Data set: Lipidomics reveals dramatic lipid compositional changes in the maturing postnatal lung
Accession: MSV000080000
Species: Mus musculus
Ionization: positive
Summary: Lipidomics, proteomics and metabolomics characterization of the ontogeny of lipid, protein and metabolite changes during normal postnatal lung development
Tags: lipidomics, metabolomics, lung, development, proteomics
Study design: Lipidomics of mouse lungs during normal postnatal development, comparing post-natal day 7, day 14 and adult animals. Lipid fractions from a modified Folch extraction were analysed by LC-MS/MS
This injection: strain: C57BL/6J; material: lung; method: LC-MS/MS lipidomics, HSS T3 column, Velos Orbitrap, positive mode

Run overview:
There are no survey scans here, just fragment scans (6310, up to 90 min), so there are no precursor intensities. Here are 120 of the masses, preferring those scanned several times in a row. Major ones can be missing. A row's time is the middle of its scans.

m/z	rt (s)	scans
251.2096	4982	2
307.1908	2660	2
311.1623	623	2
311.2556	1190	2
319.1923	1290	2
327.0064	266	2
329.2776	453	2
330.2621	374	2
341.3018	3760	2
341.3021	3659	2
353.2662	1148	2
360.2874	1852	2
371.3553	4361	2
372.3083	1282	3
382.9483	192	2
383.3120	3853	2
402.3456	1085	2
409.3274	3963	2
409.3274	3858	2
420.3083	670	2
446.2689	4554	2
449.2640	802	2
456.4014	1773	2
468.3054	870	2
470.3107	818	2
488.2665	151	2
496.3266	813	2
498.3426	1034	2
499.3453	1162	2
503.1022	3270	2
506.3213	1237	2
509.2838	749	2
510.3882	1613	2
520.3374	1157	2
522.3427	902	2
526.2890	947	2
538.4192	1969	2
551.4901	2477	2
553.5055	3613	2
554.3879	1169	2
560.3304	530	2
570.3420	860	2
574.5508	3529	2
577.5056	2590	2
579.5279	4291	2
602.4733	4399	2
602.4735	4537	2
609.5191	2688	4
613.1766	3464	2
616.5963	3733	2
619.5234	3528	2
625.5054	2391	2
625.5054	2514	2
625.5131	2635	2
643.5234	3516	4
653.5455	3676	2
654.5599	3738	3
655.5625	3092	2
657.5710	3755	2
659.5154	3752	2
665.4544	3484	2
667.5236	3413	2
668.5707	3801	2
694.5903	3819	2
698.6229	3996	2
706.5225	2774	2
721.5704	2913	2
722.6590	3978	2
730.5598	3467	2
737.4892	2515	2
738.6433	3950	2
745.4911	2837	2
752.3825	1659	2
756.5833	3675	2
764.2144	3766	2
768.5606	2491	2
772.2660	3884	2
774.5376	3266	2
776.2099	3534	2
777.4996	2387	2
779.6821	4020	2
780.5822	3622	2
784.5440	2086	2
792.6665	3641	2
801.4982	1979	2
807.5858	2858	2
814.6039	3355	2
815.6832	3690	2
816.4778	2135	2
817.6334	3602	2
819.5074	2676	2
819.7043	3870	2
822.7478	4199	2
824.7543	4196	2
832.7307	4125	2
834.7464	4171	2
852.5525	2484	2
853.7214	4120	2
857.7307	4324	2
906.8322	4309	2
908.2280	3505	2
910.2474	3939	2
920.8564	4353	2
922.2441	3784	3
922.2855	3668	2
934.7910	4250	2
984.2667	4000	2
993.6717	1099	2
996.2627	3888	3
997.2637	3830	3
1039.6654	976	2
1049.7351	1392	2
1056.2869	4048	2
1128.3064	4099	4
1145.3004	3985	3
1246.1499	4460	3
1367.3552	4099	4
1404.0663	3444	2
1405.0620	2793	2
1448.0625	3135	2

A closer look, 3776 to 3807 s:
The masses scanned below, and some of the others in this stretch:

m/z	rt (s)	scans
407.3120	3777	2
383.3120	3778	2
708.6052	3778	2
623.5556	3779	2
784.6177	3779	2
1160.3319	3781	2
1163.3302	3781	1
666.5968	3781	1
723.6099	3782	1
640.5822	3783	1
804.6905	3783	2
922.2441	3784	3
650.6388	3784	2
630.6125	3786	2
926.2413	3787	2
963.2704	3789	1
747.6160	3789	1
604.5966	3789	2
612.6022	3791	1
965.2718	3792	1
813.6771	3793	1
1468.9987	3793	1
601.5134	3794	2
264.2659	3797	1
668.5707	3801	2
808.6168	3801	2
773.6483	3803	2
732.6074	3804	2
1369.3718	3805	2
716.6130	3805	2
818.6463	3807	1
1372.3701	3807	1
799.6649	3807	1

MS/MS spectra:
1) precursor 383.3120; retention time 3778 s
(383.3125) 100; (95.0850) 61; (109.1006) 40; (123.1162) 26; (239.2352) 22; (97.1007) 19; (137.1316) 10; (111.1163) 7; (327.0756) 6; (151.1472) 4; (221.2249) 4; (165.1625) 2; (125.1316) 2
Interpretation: Best ion formula, uncertain: C23H43O4+.
Peak formulas, by exact mass: m/z 95.0850 C7H11+ | m/z 97.1007 C7H13+ | m/z 109.1006 C8H13+ | m/z 111.1163 C8H15+ | m/z 123.1162 C9H15+ | m/z 137.1316 C10H17+ | m/z 151.1472 C11H19+ | m/z 221.2249 C16H29+ | m/z 239.2352 C16H31O+ | m/z 383.3125 precursor

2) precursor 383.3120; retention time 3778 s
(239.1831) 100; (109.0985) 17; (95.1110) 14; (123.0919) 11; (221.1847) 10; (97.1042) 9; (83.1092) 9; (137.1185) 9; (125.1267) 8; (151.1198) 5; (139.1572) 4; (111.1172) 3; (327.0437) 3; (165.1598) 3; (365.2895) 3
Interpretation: The ion is C23H43O4+. A better scan would help confirm this. Some main peaks are unassigned, so the spectrum may be mixed.

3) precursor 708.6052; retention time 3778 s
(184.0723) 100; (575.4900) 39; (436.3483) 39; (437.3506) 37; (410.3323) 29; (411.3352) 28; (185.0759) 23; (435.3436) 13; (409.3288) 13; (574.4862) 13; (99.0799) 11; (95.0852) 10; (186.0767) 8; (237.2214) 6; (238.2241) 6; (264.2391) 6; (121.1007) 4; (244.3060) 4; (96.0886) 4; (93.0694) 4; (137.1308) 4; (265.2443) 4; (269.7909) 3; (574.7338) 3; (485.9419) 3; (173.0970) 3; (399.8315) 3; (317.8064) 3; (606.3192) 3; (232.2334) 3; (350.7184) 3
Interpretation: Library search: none. Formula: undetermined. Small ions: 99.0799 C6H11O+, 95.0852 C7H11+.

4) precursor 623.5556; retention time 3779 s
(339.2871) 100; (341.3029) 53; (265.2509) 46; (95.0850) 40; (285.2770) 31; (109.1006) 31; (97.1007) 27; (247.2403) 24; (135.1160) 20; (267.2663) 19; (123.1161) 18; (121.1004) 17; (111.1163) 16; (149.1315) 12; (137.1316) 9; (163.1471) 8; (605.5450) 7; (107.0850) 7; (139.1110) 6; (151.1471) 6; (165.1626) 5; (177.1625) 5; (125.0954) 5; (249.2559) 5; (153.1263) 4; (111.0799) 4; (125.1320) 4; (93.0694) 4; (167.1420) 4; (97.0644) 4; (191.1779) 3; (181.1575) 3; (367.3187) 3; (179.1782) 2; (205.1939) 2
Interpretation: Best ion formula, uncertain: C39H75O5+.
Peak formulas, by exact mass: m/z 93.0694 C7H9+ | m/z 95.0850 C7H11+ | m/z 97.1007 C7H13+ | m/z 107.0850 C8H11+ | m/z 109.1006 C8H13+ | m/z 111.0799 C7H11O+ | m/z 111.1163 C8H15+ | m/z 121.1004 C9H13+ | m/z 123.1161 C9H15+ | m/z 125.0954 C8H13O+ | m/z 125.1320 C9H17+ | m/z 135.1160 C10H15+ | m/z 137.1316 C10H17+ | m/z 139.1110 C9H15O+ | m/z 149.1315 C11H17+ | m/z 151.1471 C11H19+ | m/z 153.1263 C10H17O+ | m/z 163.1471 C12H19+ | m/z 165.1626 C12H21+ | m/z 177.1625 C13H21+ | m/z 247.2403 C18H31+ | m/z 249.2559 C18H33+ | m/z 265.2509 C18H33O+ | m/z 267.2663 C18H35O+ | m/z 285.2770 C18H37O2+ | m/z 339.2871 C21H39O3+ | m/z 341.3029 C21H41O3+ | m/z 605.5450 C39H73O4+ (loss of H2O)

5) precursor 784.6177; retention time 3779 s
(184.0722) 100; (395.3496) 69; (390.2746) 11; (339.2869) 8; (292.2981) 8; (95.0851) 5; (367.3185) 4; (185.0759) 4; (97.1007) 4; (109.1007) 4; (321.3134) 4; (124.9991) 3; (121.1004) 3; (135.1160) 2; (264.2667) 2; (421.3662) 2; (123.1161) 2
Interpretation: The ion is C45H87NO7P+. Class: Glycerophospholipids.
Peak formulas, by exact mass: m/z 95.0851 C7H11+ | m/z 184.0722 C5H15NO4P+ | m/z 292.2981 C20H38N+ | m/z 339.2869 C21H39O3+ | m/z 367.3185 C23H43O3+ | m/z 390.2746 C20H41NO4P+ | m/z 395.3496 C25H47O3+

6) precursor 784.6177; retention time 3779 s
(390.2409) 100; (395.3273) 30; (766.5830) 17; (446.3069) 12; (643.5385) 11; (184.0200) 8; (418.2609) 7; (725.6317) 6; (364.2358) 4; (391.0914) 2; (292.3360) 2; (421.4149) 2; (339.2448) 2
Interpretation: The ion is C45H87NO7P+. A better scan would help confirm this.

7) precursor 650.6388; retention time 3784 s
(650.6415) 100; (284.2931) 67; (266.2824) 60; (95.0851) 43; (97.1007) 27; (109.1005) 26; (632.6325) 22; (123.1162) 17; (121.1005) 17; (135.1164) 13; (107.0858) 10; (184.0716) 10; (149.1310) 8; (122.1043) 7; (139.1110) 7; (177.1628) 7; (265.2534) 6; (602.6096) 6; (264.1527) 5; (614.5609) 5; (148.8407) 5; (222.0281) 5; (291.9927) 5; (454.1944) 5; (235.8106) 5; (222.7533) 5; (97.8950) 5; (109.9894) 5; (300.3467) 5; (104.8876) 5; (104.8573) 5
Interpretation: The ion is C42H84NO3+.
Peak formulas, by exact mass: m/z 95.0851 C7H11+ | m/z 97.1007 C7H13+ | m/z 107.0858 C8H11+ | m/z 109.1005 C8H13+ | m/z 121.1005 C9H13+ | m/z 123.1162 C9H15+ | m/z 135.1164 C10H15+ | m/z 139.1110 C9H15O+ | m/z 149.1310 C11H17+ | m/z 177.1628 C13H21+ | m/z 266.2824 C18H36N+ | m/z 284.2931 C18H38NO+ | m/z 632.6325 C42H82NO2+ (loss of H2O) | m/z 650.6415 precursor

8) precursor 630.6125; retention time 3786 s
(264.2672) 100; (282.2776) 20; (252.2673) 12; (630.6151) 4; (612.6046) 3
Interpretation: Level 3: Cer 18:1;O2/24:1 | C42H81NO3 | [M+H-H2O]+.
Peak formulas, by exact mass: m/z 252.2673 C17H34N+ | m/z 264.2672 C18H34N+ | m/z 282.2776 C18H36NO+ | m/z 630.6151 precursor

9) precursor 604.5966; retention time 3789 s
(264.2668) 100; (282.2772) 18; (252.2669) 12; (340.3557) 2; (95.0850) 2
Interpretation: Fragments are those of a ceramide. Mass fits Cer 18:1;O2/22:0, C40H79NO3, as [M+H-H2O]+.
Peak formulas, by exact mass: m/z 252.2669 C17H34N+ | m/z 264.2668 C18H34N+ | m/z 282.2772 C18H36NO+

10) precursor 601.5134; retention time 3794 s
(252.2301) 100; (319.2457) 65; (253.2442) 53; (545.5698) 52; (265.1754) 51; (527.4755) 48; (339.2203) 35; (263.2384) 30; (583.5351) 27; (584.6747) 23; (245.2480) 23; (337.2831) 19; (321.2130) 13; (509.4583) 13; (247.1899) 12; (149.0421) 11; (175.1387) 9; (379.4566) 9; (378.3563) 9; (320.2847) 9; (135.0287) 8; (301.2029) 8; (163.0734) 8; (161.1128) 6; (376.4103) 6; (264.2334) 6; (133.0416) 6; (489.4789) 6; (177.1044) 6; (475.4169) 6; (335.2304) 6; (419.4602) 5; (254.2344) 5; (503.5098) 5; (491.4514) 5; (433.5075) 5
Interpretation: Best ion formula, uncertain: C39H69O4+. A better scan would help confirm this. Some main peaks are unassigned, so the spectrum may be mixed.

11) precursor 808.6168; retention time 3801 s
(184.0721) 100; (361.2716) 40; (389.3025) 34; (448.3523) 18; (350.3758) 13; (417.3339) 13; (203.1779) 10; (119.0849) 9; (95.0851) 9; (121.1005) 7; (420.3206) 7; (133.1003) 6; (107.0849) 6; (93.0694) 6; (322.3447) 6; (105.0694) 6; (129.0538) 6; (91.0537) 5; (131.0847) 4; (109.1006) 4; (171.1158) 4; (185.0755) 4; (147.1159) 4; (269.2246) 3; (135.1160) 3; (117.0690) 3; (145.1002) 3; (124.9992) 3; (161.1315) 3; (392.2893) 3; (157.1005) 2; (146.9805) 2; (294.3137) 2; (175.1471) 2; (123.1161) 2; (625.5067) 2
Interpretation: The ion is C47H87NO7P+. Class: Glycerophospholipids.
Peak formulas, by exact mass: m/z 91.0537 C7H7+ | m/z 93.0694 C7H9+ | m/z 95.0851 C7H11+ | m/z 105.0694 C8H9+ | m/z 107.0849 C8H11+ | m/z 119.0849 C9H11+ | m/z 121.1005 C9H13+ | m/z 129.0538 C6H9O3+ | m/z 131.0847 C10H11+ | m/z 133.1003 C10H13+ | m/z 184.0721 C5H15NO4P+ | m/z 203.1779 C15H23+ | m/z 322.3447 C22H44N+ | m/z 350.3758 C24H48N+ | m/z 361.2716 C23H37O3+ | m/z 389.3025 C25H41O3+ | m/z 417.3339 C27H45O3+ | m/z 420.3206 C22H47NO4P+ | m/z 448.3523 C24H51NO4P+

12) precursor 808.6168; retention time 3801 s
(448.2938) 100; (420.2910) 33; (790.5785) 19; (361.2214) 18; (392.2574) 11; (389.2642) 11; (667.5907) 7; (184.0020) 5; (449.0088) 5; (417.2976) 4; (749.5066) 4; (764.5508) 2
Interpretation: A weak lead: PE O-42:5, C47H86NO7P, [M+H]+. A better scan would help confirm this.
Peak formulas, by exact mass: m/z 392.2574 C26H34NO2+ | m/z 417.2976 C26H41O4+ | m/z 448.2938 C26H43NO3P+

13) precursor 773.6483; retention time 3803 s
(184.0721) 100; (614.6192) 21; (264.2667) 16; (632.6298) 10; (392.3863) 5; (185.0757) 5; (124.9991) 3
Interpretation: Best ion formula, uncertain: C44H90N2O6P+. A better scan would help confirm this.
Peak formulas, by exact mass: m/z 184.0721 C5H15NO4P+ | m/z 264.2667 C18H34N+ | m/z 392.3863 C26H50NO+ | m/z 614.6192 C42H80NO+ | m/z 632.6298 C42H82NO2+

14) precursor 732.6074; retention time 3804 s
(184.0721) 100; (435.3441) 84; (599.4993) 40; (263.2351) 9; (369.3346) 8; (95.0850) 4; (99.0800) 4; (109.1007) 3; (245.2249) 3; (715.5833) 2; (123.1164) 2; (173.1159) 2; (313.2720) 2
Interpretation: Lipid: TG 42:4 (C45H78O6, [M+NH4]+).
Peak formulas, by exact mass: m/z 263.2351 C18H31O+ | m/z 369.3346 C23H45O3+ | m/z 435.3441 C27H47O4+ | m/z 599.4993 C39H67O4+

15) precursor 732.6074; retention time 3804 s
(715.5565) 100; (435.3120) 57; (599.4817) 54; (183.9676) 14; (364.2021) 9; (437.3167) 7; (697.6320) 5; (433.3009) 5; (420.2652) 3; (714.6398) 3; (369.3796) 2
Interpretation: The ion is C45H82NO6+. A better scan would help confirm this. Some main peaks are unassigned, so the spectrum may be mixed.

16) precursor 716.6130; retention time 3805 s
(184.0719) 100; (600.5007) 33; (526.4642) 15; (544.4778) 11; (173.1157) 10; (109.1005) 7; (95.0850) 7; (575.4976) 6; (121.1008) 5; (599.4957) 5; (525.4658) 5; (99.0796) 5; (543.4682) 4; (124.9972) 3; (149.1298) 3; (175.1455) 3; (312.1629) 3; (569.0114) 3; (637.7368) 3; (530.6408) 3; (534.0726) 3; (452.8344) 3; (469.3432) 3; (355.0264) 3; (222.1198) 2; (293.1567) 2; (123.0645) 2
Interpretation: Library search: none. Formula: undetermined. Small ions: 121.1008 C9H13+, 109.1005 C8H13+, 95.0850 C7H11+.

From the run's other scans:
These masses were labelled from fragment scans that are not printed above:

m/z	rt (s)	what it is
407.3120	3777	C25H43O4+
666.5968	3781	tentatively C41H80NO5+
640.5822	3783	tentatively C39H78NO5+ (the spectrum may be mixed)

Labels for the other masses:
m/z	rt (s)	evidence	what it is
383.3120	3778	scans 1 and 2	tentatively C23H43O4+
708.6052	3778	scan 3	unknown
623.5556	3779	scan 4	tentatively C39H75O5+
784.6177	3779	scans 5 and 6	C45H87NO7P+
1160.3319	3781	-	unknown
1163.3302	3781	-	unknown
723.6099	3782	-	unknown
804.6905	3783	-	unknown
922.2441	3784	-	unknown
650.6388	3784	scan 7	C42H84NO3+
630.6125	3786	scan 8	Cer 18:1;O2/24:1, C42H81NO3 [M+H-H2O]+
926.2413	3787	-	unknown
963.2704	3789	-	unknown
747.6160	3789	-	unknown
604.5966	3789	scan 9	Cer 18:1;O2/22:0, C40H79NO3 [M+H-H2O]+
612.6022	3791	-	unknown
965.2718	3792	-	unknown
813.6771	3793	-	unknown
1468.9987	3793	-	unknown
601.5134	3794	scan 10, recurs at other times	tentatively C39H69O4+ (the spectrum may be mixed) (perhaps background, or a peak's tail)
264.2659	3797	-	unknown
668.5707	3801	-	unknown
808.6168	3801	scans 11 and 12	tentatively PE O-42:5, C47H86NO7P [M+H]+
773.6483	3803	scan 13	tentatively C44H90N2O6P+
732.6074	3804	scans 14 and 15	TG 42:4, C45H78O6 [M+NH4]+
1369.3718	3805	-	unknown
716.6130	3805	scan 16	unknown
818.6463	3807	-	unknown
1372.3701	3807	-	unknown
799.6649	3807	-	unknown